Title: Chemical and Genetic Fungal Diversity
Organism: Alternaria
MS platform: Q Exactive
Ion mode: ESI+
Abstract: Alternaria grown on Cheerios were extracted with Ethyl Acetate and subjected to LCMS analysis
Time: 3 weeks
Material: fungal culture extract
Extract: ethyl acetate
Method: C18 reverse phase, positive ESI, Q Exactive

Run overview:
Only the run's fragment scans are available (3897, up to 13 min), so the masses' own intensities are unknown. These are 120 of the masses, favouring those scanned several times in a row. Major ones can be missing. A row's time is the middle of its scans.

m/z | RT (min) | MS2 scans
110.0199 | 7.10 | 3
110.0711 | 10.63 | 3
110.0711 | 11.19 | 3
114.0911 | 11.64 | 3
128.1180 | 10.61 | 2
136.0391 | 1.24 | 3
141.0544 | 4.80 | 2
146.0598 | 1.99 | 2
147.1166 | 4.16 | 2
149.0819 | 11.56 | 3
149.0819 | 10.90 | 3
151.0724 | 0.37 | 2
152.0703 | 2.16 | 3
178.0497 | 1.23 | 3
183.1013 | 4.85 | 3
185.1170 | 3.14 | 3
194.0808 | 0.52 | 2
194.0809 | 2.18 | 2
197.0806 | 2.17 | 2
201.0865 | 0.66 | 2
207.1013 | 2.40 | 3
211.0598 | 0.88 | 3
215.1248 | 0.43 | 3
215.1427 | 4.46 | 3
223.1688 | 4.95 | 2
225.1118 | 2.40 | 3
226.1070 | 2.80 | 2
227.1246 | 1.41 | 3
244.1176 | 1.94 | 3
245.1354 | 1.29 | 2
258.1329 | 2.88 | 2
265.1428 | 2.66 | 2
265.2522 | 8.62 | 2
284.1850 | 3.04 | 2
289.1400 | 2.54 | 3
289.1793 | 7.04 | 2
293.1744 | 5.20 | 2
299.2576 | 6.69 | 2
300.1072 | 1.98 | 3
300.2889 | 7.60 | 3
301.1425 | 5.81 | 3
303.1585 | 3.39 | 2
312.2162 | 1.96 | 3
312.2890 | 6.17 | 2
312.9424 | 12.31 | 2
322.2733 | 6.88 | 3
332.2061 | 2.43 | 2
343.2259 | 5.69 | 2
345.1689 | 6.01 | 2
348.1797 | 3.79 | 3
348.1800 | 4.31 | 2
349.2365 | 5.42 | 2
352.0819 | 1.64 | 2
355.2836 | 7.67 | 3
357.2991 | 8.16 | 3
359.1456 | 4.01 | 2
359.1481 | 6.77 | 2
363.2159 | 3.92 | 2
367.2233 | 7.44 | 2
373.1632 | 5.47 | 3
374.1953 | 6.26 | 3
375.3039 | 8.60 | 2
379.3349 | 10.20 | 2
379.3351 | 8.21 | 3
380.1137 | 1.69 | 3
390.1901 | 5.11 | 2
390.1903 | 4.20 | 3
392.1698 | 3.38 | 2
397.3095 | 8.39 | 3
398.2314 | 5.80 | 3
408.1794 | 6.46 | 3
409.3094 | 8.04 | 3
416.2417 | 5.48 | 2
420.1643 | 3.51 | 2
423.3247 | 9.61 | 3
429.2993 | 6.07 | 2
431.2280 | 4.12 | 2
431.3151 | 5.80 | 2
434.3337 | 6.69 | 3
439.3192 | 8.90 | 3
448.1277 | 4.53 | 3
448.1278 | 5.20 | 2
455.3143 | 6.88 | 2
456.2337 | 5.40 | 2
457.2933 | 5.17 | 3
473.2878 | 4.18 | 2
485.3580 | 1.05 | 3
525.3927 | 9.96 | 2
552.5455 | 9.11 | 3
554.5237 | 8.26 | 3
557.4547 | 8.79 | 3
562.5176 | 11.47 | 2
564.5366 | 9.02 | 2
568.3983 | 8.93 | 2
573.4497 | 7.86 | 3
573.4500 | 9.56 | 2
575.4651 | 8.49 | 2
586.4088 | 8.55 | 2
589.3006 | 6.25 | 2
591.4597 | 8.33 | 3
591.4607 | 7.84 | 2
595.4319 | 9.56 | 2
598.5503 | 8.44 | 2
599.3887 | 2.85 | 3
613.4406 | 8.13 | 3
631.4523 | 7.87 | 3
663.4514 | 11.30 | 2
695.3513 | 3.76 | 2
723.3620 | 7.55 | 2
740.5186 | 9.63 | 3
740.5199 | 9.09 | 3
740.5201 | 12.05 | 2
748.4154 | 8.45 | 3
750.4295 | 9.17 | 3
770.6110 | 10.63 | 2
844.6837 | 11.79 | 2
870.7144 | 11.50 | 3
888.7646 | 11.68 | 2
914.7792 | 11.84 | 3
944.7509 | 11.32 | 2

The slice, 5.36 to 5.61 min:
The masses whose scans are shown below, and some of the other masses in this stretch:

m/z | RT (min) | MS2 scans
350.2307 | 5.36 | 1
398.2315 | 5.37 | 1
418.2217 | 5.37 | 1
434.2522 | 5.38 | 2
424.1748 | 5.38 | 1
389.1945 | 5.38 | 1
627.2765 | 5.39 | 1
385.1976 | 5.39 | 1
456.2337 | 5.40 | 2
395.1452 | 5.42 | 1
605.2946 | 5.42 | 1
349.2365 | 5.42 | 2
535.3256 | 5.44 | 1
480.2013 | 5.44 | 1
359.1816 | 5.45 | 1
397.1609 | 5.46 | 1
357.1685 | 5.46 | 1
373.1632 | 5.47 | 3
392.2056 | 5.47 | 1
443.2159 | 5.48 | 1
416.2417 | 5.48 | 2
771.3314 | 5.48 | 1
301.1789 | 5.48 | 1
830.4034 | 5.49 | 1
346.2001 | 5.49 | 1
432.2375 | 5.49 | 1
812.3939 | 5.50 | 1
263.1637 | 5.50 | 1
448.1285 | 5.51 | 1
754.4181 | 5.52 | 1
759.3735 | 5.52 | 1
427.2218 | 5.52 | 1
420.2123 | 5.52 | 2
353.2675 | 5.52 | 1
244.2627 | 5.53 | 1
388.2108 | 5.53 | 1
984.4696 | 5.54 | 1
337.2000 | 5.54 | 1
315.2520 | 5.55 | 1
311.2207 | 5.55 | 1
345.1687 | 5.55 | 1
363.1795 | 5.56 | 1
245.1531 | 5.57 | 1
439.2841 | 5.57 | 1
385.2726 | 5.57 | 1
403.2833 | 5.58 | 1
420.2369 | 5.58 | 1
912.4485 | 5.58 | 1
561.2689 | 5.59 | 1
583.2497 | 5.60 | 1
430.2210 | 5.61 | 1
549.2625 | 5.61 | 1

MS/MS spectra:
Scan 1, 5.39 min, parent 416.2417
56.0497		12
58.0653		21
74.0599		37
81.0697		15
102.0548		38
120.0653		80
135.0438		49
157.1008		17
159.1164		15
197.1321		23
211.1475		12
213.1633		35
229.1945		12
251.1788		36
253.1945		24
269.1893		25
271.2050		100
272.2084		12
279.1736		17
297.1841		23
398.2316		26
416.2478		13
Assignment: The ion is C24H34NO5+. Confidence 0.99.
Peaks: 56.0497 = C3H6N+; 58.0653 = C3H8N+; 74.0599 = C3H8NO+; 81.0697 = C6H9+; 102.0548 = C4H8NO2+; 120.0653 = C4H10NO3+; 135.0438 = C8H7O2+; 157.1008 = C12H13+; 159.1164 = C12H15+; 197.1321 = C15H17+; 211.1475 = C16H19+; 213.1633 = C16H21+; 229.1945 = C17H25+; 251.1788 = C19H23+; 253.1945 = C19H25+; 269.1893 = C19H25O+; 271.2050 = C19H27O+; 279.1736 = C20H23O+; 297.1841 = C20H25O2+; 398.2316 = C24H32NO4+ (loss of H2O)

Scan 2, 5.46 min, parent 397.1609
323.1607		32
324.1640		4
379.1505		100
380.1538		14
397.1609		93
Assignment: Ion C21H26NaO6+, likely [M+Na]+ of C21H26O6; structure open. Confidence 0.97.
Peaks: 323.1607 = C19H24NaO3+ (loss of C2H2O3); 379.1505 = C21H24NaO5+ (loss of H2O); 397.1609 = C21H26NaO6+ precursor
Chance of each structure for C21H26O6 [M+Na]+: Ganotheaecoloid F, CC1=C(CCC(=CC(=O)c2cc(O)ccc2O)C(=O)O)C(C)(C)C(O)CC1 0.16; Cochlearol O, CC1(C)C(O)CC=C2CC(CC(=O)c3cc(O)ccc3O)(C(=O)O)CCC21 0.05; not listed 0.79

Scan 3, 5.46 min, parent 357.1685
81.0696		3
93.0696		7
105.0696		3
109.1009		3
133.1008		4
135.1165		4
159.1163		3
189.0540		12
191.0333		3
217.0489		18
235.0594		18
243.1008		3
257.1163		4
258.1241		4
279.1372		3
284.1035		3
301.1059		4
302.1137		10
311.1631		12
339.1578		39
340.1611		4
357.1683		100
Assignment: The ion is C21H25O5+. Confidence 1.00.
Peaks: 81.0696 = C6H9+; 93.0696 = C7H9+; 105.0696 = C8H9+; 109.1009 = C8H13+; 135.1165 = C10H15+; 159.1163 = C12H15+; 189.0540 = C11H9O3+; 191.0333 = C10H7O4+; 217.0489 = C12H9O4+; 235.0594 = C12H11O5+; 243.1008 = C15H15O3+; 257.1163 = C16H17O3+; 258.1241 = C16H18O3+•; 279.1372 = C19H19O2+ (loss of C2H6O3); 301.1059 = C17H17O5+ (loss of C4H8); 302.1137 = C17H18O5+•; 311.1631 = C20H23O3+ (loss of CH2O2); 339.1578 = C21H23O4+ (loss of H2O); 357.1683 = C21H25O5+ precursor

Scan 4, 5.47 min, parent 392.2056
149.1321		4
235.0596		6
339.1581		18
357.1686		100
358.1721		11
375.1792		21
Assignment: Appears at about the same time as scan 2, and together they fit one molecule, C21H26O6, as [M+Na]+ there and [M+NH4]+ here. So this ion is probably C21H30NO6+.
Peaks: 149.1321 = C11H17+; 235.0596 = C12H11O5+; 339.1581 = C21H23O4+ (loss of 2 H2O + NH3); 357.1686 = C21H25O5+ (loss of H2O + NH3); 375.1792 = C21H27O6+ (loss of NH3)

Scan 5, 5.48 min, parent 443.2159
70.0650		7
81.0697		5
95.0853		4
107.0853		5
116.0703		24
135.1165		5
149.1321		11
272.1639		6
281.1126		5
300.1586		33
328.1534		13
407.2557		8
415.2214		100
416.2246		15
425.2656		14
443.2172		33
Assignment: Neutral losses: CO to 415.2214. Small ions: 149.1321 C11H17+, 135.1165 C10H15+, 116.0703 C5H10NO2+, 81.0697 C6H9+, 70.0650 C4H8N+. Candidate ion formulas, none certain: C24H31N2O6+ 0.09.

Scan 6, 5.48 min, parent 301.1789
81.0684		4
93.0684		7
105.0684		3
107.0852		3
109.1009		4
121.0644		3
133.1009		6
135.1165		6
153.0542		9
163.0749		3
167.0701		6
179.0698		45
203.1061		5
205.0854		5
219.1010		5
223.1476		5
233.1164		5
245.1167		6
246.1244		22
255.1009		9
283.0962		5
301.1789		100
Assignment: Ion C19H25O3+, likely [M+H]+ of C19H24O3; structure open. Confidence 0.85.
Peaks: 107.0852 = C8H11+; 109.1009 = C8H13+; 121.0644 = C8H9O+; 135.1165 = C10H15+; 153.0542 = C8H9O3+; 163.0749 = C10H11O2+; 167.0701 = C9H11O3+; 179.0698 = C10H11O3+; 203.1061 = C13H15O2+ (loss of C6H10O); 205.0854 = C12H13O3+ (loss of C7H12); 219.1010 = C13H15O3+ (loss of C6H10); 223.1476 = C17H19+ (loss of C2H6O3); 233.1164 = C14H17O3+ (loss of C5H8); 245.1167 = C15H17O3+ (loss of C4H8); 246.1244 = C15H18O3+•; 301.1789 = C19H25O3+ precursor

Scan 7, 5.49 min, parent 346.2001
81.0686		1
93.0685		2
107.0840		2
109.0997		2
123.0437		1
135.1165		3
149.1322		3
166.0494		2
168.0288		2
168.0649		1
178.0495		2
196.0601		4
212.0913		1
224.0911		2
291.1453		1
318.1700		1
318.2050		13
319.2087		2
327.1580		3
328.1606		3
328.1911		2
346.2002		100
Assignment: The ion is C20H28NO4+. Confidence 1.00.
Peaks: 123.0437 = C7H7O2+; 135.1165 = C10H15+; 149.1322 = C11H17+; 166.0494 = C8H8NO3+; 168.0288 = C7H6NO4+; 168.0649 = C8H10NO3+; 178.0495 = C9H8NO3+; 196.0601 = C9H10NO4+; 212.0913 = C10H14NO4+; 224.0911 = C11H14NO4+; 318.1700 = C18H24NO4+ (loss of C2H4); 318.2050 = C19H28NO3+ (loss of CO); 328.1911 = C20H26NO3+ (loss of H2O); 346.2002 = C20H28NO4+ precursor

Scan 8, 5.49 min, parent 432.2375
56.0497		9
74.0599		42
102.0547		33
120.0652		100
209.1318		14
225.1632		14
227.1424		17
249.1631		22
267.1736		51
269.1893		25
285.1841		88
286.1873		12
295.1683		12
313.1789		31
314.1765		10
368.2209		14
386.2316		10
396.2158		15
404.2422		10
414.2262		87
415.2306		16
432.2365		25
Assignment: Ion C24H34NO6+, likely [M+H]+ of C24H33NO6; structure open. Confidence 0.70.
Peaks: 56.0497 = C3H6N+; 74.0599 = C3H8NO+; 102.0547 = C4H8NO2+; 120.0652 = C4H10NO3+; 209.1318 = C16H17+; 225.1632 = C17H21+; 227.1424 = C16H19O+; 249.1631 = C19H21+; 267.1736 = C19H23O+; 269.1893 = C19H25O+; 285.1841 = C19H25O2+; 295.1683 = C20H23O2+; 313.1789 = C20H25O3+; 368.2209 = C23H30NO3+ (loss of CH2O2 + H2O); 386.2316 = C23H32NO4+ (loss of CH2O2); 396.2158 = C24H30NO4+ (loss of 2 H2O); 404.2422 = C23H34NO5+ (loss of CO); 414.2262 = C24H32NO5+ (loss of H2O); 432.2365 = C24H34NO6+ precursor

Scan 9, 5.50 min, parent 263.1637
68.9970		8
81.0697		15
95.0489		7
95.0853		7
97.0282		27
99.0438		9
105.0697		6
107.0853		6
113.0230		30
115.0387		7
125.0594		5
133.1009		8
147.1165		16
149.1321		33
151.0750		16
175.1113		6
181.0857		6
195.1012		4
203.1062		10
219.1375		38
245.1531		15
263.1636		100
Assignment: Ion C16H23O3+, likely [M+H]+ of C16H22O3; structure open. Confidence 0.76.
Peaks: 68.9970 = C3HO2+; 81.0697 = C6H9+; 95.0489 = C6H7O+; 95.0853 = C7H11+; 97.0282 = C5H5O2+; 99.0438 = C5H7O2+; 105.0697 = C8H9+; 107.0853 = C8H11+; 113.0230 = C5H5O3+; 115.0387 = C5H7O3+; 125.0594 = C7H9O2+; 149.1321 = C11H17+; 151.0750 = C9H11O2+; 175.1113 = C12H15O+ (loss of C4H8O2); 181.0857 = C10H13O3+ (loss of C6H10); 195.1012 = C11H15O3+ (loss of C5H8); 203.1062 = C13H15O2+ (loss of C3H8O); 219.1375 = C14H19O2+ (loss of C2H4O); 245.1531 = C16H21O2+ (loss of H2O); 263.1636 = C16H23O3+ precursor

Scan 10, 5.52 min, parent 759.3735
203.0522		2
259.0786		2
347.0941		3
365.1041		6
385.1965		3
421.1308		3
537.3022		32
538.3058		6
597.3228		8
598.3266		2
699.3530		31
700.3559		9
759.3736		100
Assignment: Neutral losses: C2H4O2 to 699.3530, C6H10O5 to 597.3228.

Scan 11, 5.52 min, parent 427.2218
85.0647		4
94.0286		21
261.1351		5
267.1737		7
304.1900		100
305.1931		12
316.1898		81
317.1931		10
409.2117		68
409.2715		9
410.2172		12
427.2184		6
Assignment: Level 4: C24H30N2O5 | [M+H]+.
Peaks: 85.0647 = C5H9O+; 94.0286 = C5H4NO+; 267.1737 = C19H23O+; 304.1900 = C18H26NO3+; 316.1898 = C19H26NO3+; 409.2117 = C24H29N2O4+ (loss of H2O); 427.2184 = C24H31N2O5+ precursor

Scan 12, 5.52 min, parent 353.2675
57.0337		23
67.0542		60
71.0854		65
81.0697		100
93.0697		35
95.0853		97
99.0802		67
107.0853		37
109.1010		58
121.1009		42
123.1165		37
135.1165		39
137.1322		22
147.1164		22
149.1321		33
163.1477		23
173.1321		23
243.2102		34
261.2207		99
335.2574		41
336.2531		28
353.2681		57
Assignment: The ion is C21H37O4+. Confidence 1.00. Class: Fatty Acyls.
Peaks: 57.0337 = C3H5O+; 67.0542 = C5H7+; 71.0854 = C5H11+; 81.0697 = C6H9+; 93.0697 = C7H9+; 95.0853 = C7H11+; 99.0802 = C6H11O+; 107.0853 = C8H11+; 109.1010 = C8H13+; 123.1165 = C9H15+; 135.1165 = C10H15+; 137.1322 = C10H17+; 149.1321 = C11H17+; 163.1477 = C12H19+; 173.1321 = C13H17+; 243.2102 = C18H27+; 261.2207 = C18H29O+ (loss of C3H8O3); 335.2574 = C21H35O3+ (loss of H2O); 353.2681 = C21H37O4+ precursor

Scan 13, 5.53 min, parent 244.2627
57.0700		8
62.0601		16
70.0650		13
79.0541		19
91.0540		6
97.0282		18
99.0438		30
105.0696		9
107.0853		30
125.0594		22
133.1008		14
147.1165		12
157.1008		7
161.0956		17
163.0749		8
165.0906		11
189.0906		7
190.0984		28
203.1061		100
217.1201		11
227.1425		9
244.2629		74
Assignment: Ion C15H34NO+, likely [M+H]+ of C15H33NO; structure open. Much of the strong signal is not assigned to this ion.

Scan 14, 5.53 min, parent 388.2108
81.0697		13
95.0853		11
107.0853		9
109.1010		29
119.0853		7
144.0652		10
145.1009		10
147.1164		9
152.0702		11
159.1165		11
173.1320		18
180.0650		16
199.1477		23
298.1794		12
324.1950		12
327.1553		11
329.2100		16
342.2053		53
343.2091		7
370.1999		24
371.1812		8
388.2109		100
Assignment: The ion is C22H30NO5+. Confidence 1.00.
Peaks: 81.0697 = C6H9+; 95.0853 = C7H11+; 107.0853 = C8H11+; 109.1010 = C8H13+; 119.0853 = C9H11+; 144.0652 = C6H10NO3+; 145.1009 = C11H13+; 152.0702 = C8H10NO2+; 159.1165 = C12H15+; 173.1320 = C13H17+; 180.0650 = C9H10NO3+; 199.1477 = C15H19+; 298.1794 = C19H24NO2+ (loss of C3H6O3); 324.1950 = C21H26NO2+ (loss of CH2O2 + H2O); 329.2100 = C21H29O3+ (loss of CHNO2); 342.2053 = C21H28NO3+ (loss of CH2O2); 370.1999 = C22H28NO4+ (loss of H2O); 388.2109 = C22H30NO5+ precursor

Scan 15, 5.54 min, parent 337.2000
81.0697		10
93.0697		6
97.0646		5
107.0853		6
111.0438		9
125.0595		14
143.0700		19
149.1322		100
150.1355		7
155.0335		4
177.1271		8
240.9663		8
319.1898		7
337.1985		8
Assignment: Tentative composition C19H29O5+. Confidence 0.83.
Peaks: 81.0697 = C6H9+; 93.0697 = C7H9+; 97.0646 = C6H9O+; 107.0853 = C8H11+; 111.0438 = C6H7O2+; 125.0595 = C7H9O2+; 143.0700 = C7H11O3+; 149.1322 = C11H17+; 155.0335 = C7H7O4+; 177.1271 = C12H17O+; 319.1898 = C19H27O4+ (loss of H2O); 337.1985 = C19H29O5+ precursor

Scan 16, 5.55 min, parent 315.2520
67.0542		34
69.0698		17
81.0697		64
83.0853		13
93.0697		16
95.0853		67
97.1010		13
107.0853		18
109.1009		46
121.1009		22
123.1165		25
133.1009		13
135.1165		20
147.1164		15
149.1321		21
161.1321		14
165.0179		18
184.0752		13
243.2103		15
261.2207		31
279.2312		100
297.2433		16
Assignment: Ion C18H35O4+, likely [M+H]+ of C18H34O4; structure open. Confidence 0.80.
Peaks: 67.0542 = C5H7+; 69.0698 = C5H9+; 81.0697 = C6H9+; 83.0853 = C6H11+; 93.0697 = C7H9+; 95.0853 = C7H11+; 97.1010 = C7H13+; 107.0853 = C8H11+; 109.1009 = C8H13+; 123.1165 = C9H15+; 135.1165 = C10H15+; 149.1321 = C11H17+; 161.1321 = C12H17+; 243.2103 = C18H27+; 261.2207 = C18H29O+ (loss of 3 H2O); 279.2312 = C18H31O2+ (loss of 2 H2O)
Chance of each structure for C18H34O4 [M+H]+: 18-hydroxy-(9,10)-epoxy-octadecanoate, O=C(O)CCCCCCCC1OC1CCCCCCCCO 0.10; not listed 0.90

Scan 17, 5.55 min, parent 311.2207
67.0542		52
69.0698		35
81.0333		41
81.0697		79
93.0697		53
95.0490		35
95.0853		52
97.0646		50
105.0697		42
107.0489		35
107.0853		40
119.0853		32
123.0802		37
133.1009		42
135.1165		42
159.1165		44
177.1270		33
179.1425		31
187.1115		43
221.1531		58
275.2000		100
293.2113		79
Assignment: The ion is C18H31O4+. Confidence 1.00.
Peaks: 67.0542 = C5H7+; 69.0698 = C5H9+; 81.0333 = C5H5O+; 81.0697 = C6H9+; 93.0697 = C7H9+; 95.0490 = C6H7O+; 95.0853 = C7H11+; 97.0646 = C6H9O+; 105.0697 = C8H9+; 107.0489 = C7H7O+; 107.0853 = C8H11+; 119.0853 = C9H11+; 123.0802 = C8H11O+; 135.1165 = C10H15+; 159.1165 = C12H15+; 177.1270 = C12H17O+; 179.1425 = C12H19O+; 221.1531 = C14H21O2+ (loss of C4H10O2); 275.2000 = C18H27O2+ (loss of 2 H2O); 293.2113 = C18H29O3+ (loss of H2O)

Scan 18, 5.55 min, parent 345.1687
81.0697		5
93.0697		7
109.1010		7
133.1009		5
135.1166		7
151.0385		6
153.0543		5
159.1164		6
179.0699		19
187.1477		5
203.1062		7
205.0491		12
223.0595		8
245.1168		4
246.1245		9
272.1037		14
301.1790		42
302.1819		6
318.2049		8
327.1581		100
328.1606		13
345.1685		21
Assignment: The ion is C20H25O5+. Confidence 1.00.
Peaks: 81.0697 = C6H9+; 93.0697 = C7H9+; 109.1010 = C8H13+; 135.1166 = C10H15+; 151.0385 = C8H7O3+; 153.0543 = C8H9O3+; 159.1164 = C12H15+; 179.0699 = C10H11O3+; 187.1477 = C14H19+; 203.1062 = C13H15O2+; 205.0491 = C11H9O4+; 223.0595 = C11H11O5+; 245.1168 = C15H17O3+; 272.1037 = C16H16O4+•; 301.1790 = C19H25O3+ (loss of CO2); 327.1581 = C20H23O4+ (loss of H2O); 345.1685 = C20H25O5+ precursor

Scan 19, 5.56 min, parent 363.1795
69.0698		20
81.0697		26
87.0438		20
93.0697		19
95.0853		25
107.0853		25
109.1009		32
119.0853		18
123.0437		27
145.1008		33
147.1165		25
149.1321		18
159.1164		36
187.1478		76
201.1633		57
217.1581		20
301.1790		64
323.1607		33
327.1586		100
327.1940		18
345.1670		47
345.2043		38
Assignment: Ion C20H27O6+, likely [M+H]+ of C20H26O6; structure open. Confidence 0.89.
Peaks: 69.0698 = C5H9+; 81.0697 = C6H9+; 87.0438 = C4H7O2+; 93.0697 = C7H9+; 95.0853 = C7H11+; 107.0853 = C8H11+; 109.1009 = C8H13+; 119.0853 = C9H11+; 123.0437 = C7H7O2+; 145.1008 = C11H13+; 149.1321 = C11H17+; 159.1164 = C12H15+; 187.1478 = C14H19+; 201.1633 = C15H21+; 217.1581 = C15H21O+; 301.1790 = C19H25O3+ (loss of CH2O3); 327.1586 = C20H23O4+ (loss of 2 H2O)

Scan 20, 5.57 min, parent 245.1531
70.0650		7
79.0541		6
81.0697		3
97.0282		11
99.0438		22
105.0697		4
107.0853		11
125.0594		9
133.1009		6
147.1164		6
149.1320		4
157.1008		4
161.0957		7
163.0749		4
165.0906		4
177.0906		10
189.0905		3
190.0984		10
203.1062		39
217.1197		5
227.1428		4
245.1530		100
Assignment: Formula only (level 4): ion C16H21O2+; adduct uncertain.
Peaks: 79.0541 = C6H7+; 81.0697 = C6H9+; 97.0282 = C5H5O2+; 99.0438 = C5H7O2+; 105.0697 = C8H9+; 107.0853 = C8H11+; 125.0594 = C7H9O2+; 149.1320 = C11H17+ (loss of C5H4O2); 157.1008 = C12H13+ (loss of C4H8O2); 161.0957 = C11H13O+ (loss of C5H8O); 163.0749 = C10H11O2+ (loss of C6H10); 165.0906 = C10H13O2+ (loss of C6H8); 177.0906 = C11H13O2+ (loss of C5H8); 189.0905 = C12H13O2+ (loss of C4H8); 190.0984 = C12H14O2+•; 203.1062 = C13H15O2+ (loss of C3H6); 227.1428 = C16H19O+ (loss of H2O); 245.1530 = C16H21O2+ precursor

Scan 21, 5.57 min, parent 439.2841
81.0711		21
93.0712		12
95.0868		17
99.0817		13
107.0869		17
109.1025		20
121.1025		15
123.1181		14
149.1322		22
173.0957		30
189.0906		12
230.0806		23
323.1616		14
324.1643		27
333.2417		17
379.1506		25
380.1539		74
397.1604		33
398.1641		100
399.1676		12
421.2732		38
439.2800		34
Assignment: The ion is C28H39O4+. A better scan would help confirm this.

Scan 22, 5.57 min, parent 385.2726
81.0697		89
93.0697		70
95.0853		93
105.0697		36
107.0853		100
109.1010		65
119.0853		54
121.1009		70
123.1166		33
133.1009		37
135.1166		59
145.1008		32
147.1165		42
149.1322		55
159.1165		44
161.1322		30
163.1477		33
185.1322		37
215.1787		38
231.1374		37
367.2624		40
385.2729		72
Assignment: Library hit: terpestacin; C25H38O4; [M+H-H2O]+; C1(C(C)CO)=C(O)C(=O)C2(C)CC=C(C)CCC=C(C)CCC(O)C(C)=CCC12. (Organic oxygen compounds > Organooxygen compounds).
Peaks: 81.0697 = C6H9+; 93.0697 = C7H9+; 95.0853 = C7H11+; 105.0697 = C8H9+; 107.0853 = C8H11+; 109.1010 = C8H13+; 119.0853 = C9H11+; 123.1166 = C9H15+; 135.1166 = C10H15+; 145.1008 = C11H13+; 149.1322 = C11H17+; 159.1165 = C12H15+; 161.1322 = C12H17+; 163.1477 = C12H19+; 185.1322 = C14H17+; 215.1787 = C16H23+; 231.1374 = C15H19O2+; 367.2624 = C25H35O2+ (loss of H2O); 385.2729 = C25H37O3+ precursor

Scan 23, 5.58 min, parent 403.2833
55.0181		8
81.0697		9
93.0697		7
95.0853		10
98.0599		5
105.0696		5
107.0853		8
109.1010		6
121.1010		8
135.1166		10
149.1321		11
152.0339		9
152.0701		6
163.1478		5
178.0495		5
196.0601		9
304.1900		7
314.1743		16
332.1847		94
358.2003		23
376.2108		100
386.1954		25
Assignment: Comes out with scan 22, and the two masses fit one molecule, C25H38O4, as [M+H-H2O]+ there and [M+H]+ here. The ion is then C25H39O4+.

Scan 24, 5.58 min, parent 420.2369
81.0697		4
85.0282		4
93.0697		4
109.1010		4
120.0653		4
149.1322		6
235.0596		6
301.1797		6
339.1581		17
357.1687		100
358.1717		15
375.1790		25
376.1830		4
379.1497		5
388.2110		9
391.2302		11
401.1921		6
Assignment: Ion C23H34NO6+, likely [M+NH4]+ of C23H30O6; structure open. Confidence 0.85.
Peaks: 81.0697 = C6H9+; 85.0282 = C4H5O2+; 93.0697 = C7H9+; 109.1010 = C8H13+; 149.1322 = C11H17+; 235.0596 = C12H11O5+; 301.1797 = C19H25O3+; 339.1581 = C21H23O4+; 357.1687 = C21H25O5+; 375.1790 = C21H27O6+ (loss of C2H7N); 388.2110 = C22H30NO5+ (loss of CH4O)

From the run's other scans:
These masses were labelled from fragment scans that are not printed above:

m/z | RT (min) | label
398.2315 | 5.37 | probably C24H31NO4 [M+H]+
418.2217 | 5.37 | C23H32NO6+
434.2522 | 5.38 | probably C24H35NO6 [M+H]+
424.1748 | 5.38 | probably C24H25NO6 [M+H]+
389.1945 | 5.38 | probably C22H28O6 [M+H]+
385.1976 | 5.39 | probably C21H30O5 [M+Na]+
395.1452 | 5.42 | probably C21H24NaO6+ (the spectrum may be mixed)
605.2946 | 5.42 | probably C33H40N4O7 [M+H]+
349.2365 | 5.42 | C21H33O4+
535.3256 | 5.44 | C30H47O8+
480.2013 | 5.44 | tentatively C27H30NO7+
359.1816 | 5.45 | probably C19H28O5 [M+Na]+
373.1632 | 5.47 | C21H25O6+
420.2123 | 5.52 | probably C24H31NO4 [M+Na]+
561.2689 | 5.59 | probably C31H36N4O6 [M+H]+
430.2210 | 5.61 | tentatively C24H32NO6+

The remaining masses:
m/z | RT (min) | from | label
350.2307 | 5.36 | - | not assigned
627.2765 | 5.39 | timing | probably [M+Na]+ of the molecule that gives 605.2946 (C33H40N4O7)
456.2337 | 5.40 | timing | probably [M+Na]+ of the molecule that gives 434.2522 (C24H35NO6)
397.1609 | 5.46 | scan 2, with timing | probably [M+Na]+ of the molecule that gives 392.2056 (C21H26O6)
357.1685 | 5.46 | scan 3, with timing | probably [M+H-H2O]+ of the molecule that gives 392.2056 (C21H26O6)
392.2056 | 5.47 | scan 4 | probably C21H26O6 [M+NH4]+
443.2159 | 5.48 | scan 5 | not assigned
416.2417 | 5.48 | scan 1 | C24H34NO5+
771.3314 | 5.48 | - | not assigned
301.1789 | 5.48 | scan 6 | probably C19H24O3 [M+H]+
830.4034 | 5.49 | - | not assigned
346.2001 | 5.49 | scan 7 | C20H28NO4+
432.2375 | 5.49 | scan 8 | probably C24H33NO6 [M+H]+
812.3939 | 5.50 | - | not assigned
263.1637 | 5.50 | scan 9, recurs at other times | probably C16H22O3 [M+H]+ (perhaps background, or a peak's tail)
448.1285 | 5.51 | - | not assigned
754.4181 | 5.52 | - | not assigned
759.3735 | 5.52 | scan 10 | not assigned
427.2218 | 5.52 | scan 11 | probably C24H30N2O5 [M+H]+
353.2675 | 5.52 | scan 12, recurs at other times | C21H37O4+ (perhaps background, or a peak's tail)
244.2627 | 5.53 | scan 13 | probably C15H33NO [M+H]+ (the spectrum may be mixed)
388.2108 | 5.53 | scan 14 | C22H30NO5+
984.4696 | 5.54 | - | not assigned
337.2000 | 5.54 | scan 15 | tentatively C19H29O5+
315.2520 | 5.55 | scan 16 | probably C18H34O4 [M+H]+
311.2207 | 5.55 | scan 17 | C18H31O4+
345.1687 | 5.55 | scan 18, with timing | probably [M+H-H2O]+ of the molecule that gives 363.1795 (C20H26O6)
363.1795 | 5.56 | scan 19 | probably C20H26O6 [M+H]+
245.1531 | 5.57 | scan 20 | C16H21O2+
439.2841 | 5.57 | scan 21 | probably C28H39O4+
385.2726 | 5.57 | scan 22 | putatively terpestacin, C25H38O4 [M+H-H2O]+
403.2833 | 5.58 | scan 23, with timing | probably [M+H]+ of the molecule that gives 385.2726 (putatively terpestacin)
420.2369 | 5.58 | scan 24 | probably C23H30O6 [M+NH4]+
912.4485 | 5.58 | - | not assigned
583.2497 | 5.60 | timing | probably [M+Na]+ of the molecule that gives 561.2689 (C31H36N4O6)
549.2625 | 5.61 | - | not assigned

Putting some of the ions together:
- At 5.38 min, 2 masses probably come from one molecule, C24H35NO6: 434.2522 [M+H]+ and 456.2337 [M+Na]+.
- At 5.42 min, 2 masses probably come from one molecule, C33H40N4O7: 605.2946 [M+H]+ and 627.2765 [M+Na]+.
- At 5.47 min, 3 masses probably come from one molecule, C21H26O6: 392.2056 [M+NH4]+, 397.1609 [M+Na]+ and 357.1685 [M+H-H2O]+.
- At 5.56 min, 2 masses probably come from one molecule, C20H26O6: 363.1795 [M+H]+ and 345.1687 [M+H-H2O]+.
- At 5.57 min, 2 masses probably come from one molecule, putatively terpestacin (C25H38O4): 385.2726 [M+H-H2O]+ and 403.2833 [M+H]+.
- At 5.59 min, 2 masses probably come from one molecule, C31H36N4O6: 561.2689 [M+H]+ and 583.2497 [M+Na]+.